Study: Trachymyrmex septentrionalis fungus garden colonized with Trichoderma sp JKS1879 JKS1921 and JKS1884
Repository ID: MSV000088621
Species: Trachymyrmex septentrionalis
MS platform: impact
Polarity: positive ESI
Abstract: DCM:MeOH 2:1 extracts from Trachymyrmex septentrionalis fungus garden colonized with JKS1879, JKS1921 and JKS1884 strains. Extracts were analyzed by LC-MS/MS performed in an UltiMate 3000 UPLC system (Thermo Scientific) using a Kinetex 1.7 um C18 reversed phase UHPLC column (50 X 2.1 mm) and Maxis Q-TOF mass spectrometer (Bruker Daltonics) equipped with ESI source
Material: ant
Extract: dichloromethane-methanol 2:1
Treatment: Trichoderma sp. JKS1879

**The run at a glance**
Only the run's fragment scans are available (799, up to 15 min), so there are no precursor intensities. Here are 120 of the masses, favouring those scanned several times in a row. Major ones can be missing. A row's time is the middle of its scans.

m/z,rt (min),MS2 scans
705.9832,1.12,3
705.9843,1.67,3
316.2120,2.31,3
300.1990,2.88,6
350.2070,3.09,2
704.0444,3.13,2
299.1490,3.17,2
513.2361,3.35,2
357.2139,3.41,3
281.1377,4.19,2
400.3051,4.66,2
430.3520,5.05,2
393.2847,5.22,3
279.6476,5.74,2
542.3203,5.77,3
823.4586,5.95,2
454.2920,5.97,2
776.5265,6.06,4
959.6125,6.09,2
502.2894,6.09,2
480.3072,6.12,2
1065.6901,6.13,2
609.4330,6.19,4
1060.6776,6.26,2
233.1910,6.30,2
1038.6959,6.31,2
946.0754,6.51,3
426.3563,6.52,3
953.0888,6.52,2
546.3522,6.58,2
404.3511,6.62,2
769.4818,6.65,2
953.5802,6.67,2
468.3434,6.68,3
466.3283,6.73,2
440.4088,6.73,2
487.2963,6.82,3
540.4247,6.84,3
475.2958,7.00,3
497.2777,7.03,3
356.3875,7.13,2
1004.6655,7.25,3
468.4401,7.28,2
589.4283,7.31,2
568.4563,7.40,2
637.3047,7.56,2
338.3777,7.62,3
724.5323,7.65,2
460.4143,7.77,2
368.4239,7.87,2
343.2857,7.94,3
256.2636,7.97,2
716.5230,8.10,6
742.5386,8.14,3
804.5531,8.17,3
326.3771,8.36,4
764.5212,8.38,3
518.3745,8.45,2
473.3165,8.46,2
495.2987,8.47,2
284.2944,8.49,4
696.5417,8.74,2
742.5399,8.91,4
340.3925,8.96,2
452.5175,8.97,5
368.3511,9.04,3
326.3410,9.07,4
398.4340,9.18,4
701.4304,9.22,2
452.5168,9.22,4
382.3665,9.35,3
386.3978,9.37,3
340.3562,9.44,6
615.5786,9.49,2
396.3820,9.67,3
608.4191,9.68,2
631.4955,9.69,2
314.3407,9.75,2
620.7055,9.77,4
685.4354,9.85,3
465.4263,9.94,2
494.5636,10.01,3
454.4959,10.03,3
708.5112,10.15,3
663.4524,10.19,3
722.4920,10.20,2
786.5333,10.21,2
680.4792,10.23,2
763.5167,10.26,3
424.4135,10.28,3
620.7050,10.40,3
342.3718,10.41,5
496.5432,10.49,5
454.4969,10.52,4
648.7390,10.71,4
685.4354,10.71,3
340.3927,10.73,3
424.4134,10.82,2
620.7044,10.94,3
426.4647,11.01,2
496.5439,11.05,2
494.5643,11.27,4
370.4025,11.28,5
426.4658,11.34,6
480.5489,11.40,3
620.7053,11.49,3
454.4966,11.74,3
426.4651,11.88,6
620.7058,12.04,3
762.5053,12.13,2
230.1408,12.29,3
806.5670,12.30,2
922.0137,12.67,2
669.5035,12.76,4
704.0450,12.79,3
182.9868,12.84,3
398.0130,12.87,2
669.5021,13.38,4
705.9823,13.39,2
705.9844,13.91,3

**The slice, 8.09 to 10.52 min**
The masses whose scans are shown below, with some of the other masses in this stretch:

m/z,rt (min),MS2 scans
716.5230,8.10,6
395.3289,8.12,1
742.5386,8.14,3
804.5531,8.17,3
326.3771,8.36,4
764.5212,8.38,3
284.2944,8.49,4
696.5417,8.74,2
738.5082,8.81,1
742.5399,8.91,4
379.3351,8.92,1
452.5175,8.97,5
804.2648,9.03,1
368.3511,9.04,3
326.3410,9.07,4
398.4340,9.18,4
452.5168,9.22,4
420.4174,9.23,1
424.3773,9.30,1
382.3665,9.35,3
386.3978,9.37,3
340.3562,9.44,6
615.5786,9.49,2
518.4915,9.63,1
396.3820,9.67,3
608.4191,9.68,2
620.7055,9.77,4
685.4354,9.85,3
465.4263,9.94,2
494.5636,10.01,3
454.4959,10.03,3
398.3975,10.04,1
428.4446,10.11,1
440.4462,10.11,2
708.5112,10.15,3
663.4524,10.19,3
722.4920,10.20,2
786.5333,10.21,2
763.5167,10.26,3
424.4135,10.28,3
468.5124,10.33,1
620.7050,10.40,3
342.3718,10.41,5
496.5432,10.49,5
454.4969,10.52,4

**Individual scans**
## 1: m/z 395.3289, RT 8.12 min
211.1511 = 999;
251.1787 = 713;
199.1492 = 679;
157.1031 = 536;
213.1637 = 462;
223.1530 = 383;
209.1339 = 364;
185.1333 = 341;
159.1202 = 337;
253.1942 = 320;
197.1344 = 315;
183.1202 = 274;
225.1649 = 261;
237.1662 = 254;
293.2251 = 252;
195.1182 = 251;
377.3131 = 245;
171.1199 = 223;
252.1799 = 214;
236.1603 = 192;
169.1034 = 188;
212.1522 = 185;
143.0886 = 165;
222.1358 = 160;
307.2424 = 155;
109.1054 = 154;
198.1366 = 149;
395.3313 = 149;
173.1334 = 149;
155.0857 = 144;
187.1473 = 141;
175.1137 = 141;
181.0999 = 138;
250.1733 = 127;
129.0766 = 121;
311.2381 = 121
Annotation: Composition C28H43O+; not identified further. This scan alone may not settle the call.

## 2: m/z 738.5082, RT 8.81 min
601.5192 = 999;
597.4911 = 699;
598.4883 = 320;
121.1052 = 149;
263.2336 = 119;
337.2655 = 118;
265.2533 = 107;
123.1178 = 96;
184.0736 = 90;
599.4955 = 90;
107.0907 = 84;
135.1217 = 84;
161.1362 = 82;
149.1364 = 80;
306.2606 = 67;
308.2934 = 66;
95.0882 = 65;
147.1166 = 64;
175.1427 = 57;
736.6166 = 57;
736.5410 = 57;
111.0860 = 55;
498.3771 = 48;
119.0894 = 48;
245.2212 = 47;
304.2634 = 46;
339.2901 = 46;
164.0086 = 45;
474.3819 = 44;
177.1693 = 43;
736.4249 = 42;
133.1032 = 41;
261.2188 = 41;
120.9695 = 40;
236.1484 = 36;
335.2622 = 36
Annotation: Tentative composition C41H73NO8P+. This scan alone may not settle the call.

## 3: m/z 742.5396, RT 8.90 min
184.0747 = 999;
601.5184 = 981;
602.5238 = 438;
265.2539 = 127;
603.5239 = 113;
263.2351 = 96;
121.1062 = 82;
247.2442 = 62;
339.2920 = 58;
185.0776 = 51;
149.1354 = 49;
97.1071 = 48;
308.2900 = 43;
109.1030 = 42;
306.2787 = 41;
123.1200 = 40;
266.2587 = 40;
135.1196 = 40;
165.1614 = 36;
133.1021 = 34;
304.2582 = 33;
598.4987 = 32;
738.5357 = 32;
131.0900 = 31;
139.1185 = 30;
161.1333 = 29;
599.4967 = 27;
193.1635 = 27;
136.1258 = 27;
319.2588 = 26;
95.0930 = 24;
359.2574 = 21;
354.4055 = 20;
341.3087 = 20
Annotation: Composition C41H77NO8P+; not identified further. Class: Glycerophospholipids. This scan alone may not settle the call.
Fragment ions: 339.2920 = C21H39O3+; 265.2539 = C18H33O+; 247.2442 = C18H31+; 184.0747 = C5H15NO4P+

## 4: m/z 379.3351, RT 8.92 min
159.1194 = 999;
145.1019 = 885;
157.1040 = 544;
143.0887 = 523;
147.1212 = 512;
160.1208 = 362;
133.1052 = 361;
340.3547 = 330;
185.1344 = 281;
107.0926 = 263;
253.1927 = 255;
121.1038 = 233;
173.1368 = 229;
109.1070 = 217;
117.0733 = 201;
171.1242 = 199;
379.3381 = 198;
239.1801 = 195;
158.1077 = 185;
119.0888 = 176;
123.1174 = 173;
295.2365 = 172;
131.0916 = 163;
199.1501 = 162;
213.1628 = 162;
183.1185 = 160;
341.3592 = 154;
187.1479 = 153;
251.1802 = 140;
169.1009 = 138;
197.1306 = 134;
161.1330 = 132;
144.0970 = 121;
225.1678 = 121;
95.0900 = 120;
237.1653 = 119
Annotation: Tentative composition C28H43+. The call may need more than this one scan. Some main peaks are unassigned, so the spectrum may be mixed.

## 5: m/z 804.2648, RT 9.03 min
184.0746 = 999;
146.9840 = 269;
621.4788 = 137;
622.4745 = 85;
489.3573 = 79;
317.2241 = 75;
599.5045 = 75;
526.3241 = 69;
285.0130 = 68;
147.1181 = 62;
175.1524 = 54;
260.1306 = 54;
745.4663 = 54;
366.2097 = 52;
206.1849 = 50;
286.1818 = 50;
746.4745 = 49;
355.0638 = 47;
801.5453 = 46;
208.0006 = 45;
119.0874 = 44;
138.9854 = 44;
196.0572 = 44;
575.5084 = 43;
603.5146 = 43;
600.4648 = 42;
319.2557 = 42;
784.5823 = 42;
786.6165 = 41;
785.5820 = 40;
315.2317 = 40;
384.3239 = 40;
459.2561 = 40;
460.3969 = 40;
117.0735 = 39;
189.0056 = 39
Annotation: Reads as siloxane background ion. This scan alone may not settle the call.

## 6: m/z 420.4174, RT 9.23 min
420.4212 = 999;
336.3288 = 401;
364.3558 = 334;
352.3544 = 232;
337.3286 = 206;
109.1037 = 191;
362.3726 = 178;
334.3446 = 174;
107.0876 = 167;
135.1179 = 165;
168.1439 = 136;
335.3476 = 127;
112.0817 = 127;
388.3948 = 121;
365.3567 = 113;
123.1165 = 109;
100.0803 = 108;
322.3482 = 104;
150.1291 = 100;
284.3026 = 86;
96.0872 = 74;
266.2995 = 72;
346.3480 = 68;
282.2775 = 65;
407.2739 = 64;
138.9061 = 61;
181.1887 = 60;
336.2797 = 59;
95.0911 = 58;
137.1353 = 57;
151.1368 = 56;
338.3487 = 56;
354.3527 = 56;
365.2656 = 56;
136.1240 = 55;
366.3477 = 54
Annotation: Precursor loses CH4O to 388.3948. Low-mass fragments fit 150.1291 C10H16N+, 135.1179 C10H15+. No formula scored well. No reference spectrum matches.

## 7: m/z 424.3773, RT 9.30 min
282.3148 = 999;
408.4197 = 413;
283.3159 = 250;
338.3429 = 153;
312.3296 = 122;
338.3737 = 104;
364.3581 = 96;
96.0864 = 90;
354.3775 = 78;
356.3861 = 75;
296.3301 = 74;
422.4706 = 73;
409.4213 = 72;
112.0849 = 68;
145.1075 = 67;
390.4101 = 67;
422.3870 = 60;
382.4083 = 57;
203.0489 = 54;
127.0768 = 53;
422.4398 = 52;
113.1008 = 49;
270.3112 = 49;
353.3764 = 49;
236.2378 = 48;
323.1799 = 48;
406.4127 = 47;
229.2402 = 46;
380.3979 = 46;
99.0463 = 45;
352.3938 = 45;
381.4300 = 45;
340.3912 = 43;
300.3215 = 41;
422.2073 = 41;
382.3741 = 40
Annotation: Tentative composition C26H50NO3+.

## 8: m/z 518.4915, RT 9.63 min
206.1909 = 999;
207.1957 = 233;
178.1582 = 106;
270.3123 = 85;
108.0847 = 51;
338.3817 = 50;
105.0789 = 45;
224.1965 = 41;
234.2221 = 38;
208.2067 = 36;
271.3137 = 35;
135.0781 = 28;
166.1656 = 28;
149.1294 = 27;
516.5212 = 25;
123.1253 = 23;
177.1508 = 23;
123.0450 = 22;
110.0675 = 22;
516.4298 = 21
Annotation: Likely formula C34H65NO3 ([M+H-H2O]+, ion C34H64NO2+). Class: Fatty Acyls. This scan alone may not settle the call.
Fragment ions: 206.1909 = C14H24N+

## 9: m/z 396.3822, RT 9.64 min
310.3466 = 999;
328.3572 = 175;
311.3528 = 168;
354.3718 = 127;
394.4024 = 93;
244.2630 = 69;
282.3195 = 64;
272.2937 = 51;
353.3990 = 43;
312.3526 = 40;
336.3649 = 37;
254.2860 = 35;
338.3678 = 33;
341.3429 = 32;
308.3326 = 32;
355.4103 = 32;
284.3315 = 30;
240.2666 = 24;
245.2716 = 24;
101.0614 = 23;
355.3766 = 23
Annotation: Tentative composition C25H50NO2+. This scan alone may not settle the call.

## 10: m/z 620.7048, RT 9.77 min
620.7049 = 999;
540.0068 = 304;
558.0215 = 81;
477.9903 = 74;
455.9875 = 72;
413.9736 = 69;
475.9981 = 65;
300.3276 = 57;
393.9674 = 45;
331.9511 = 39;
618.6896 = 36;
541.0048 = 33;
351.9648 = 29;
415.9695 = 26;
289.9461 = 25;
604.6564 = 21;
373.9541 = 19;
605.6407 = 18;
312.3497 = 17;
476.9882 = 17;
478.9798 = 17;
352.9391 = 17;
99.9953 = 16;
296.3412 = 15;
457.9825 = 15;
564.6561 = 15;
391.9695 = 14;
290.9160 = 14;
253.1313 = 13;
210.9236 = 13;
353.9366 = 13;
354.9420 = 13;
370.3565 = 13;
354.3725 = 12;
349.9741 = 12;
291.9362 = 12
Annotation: Reads as inorganic or metal-containing ion.

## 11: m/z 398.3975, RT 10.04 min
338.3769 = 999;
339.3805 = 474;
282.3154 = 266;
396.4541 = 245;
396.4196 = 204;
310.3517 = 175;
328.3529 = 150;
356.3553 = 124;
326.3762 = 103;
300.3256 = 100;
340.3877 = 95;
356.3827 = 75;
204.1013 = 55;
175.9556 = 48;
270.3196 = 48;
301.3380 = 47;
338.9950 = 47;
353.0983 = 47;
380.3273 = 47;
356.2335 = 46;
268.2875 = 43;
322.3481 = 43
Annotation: Tentative composition C25H52NO2+. This scan alone may not settle the call.

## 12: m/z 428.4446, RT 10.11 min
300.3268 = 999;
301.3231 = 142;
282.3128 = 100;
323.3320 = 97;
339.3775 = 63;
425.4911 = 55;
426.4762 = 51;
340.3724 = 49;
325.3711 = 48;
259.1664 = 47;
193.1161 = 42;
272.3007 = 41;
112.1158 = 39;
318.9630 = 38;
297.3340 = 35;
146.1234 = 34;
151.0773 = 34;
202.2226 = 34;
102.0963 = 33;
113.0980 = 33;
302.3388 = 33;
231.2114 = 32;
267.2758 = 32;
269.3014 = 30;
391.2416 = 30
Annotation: Tentative formulas, best first: C27H58NO2+ 0.12. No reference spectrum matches.

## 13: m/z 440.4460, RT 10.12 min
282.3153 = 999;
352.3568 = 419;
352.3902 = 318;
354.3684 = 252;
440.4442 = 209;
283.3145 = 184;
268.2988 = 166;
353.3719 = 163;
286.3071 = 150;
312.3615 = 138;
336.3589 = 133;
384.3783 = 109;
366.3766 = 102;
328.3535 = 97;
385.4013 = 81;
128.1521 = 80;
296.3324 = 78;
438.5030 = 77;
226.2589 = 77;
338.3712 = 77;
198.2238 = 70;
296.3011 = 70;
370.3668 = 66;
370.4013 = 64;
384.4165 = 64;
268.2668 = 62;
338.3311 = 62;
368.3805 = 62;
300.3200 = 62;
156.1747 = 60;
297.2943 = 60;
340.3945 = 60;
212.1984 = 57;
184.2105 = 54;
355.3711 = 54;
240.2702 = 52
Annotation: Tentative composition C28H58NO2+. This scan alone may not settle the call.

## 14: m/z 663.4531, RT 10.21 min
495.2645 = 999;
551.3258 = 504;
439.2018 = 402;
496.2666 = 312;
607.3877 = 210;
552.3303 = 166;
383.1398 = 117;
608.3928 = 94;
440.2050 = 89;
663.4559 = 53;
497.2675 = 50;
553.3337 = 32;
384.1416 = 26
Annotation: Tentative composition C42H64O4P+. This ion alone may not settle the call.

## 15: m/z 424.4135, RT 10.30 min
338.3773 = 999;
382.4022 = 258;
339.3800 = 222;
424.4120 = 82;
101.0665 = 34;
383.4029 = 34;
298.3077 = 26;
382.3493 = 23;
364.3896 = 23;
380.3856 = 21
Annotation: Tentative composition C27H54NO2+. This scan alone may not settle the call.

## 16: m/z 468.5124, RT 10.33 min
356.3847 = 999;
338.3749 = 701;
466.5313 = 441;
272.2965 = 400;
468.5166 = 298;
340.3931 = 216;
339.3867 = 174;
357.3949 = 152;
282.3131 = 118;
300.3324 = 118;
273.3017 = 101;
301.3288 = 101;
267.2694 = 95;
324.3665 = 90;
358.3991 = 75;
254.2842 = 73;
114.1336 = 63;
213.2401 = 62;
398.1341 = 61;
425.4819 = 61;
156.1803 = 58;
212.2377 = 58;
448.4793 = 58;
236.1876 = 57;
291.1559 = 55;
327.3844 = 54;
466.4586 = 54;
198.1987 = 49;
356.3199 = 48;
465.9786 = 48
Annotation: Composition C31H66NO+; not identified further. This scan alone may not settle the call.

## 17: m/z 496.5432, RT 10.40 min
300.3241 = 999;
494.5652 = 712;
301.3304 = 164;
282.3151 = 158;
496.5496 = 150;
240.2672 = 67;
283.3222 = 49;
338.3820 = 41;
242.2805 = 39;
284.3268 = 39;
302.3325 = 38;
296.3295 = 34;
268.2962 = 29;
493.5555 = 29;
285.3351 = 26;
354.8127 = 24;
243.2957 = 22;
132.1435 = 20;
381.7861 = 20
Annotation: Tentative composition C33H70NO+. The call may need more than this one scan.

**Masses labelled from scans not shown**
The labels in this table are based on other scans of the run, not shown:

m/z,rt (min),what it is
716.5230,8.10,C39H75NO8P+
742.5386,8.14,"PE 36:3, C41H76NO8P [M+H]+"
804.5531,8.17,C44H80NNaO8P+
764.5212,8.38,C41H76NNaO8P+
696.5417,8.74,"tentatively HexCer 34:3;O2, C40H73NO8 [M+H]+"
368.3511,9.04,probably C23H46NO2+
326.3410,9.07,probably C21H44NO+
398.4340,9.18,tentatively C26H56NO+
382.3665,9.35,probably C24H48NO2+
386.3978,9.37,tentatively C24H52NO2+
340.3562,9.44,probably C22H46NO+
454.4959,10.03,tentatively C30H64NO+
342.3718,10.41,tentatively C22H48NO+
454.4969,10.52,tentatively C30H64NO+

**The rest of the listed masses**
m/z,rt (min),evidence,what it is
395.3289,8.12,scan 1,probably C28H43O+
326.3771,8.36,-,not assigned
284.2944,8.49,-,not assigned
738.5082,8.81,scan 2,tentatively C41H73NO8P+
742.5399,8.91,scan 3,probably C41H77NO8P+
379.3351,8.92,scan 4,tentatively C28H43+ (the spectrum may be mixed)
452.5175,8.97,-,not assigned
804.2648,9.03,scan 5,probably a siloxane background ion
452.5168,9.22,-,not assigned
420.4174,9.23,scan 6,not assigned
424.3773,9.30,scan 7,tentatively C26H50NO3+
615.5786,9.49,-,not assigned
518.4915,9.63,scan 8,probably C34H65NO3 [M+H-H2O]+
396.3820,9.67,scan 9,tentatively C25H50NO2+
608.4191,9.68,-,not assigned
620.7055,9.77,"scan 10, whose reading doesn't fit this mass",not assigned
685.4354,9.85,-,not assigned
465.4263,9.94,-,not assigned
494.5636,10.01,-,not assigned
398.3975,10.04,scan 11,tentatively C25H52NO2+
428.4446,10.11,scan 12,not assigned
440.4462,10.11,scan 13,tentatively C28H58NO2+
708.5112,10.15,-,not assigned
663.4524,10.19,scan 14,tentatively C42H64O4P+
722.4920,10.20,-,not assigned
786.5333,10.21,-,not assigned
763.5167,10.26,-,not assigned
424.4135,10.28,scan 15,tentatively C27H54NO2+
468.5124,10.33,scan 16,probably C31H66NO+
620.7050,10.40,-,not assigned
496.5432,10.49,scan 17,tentatively C33H70NO+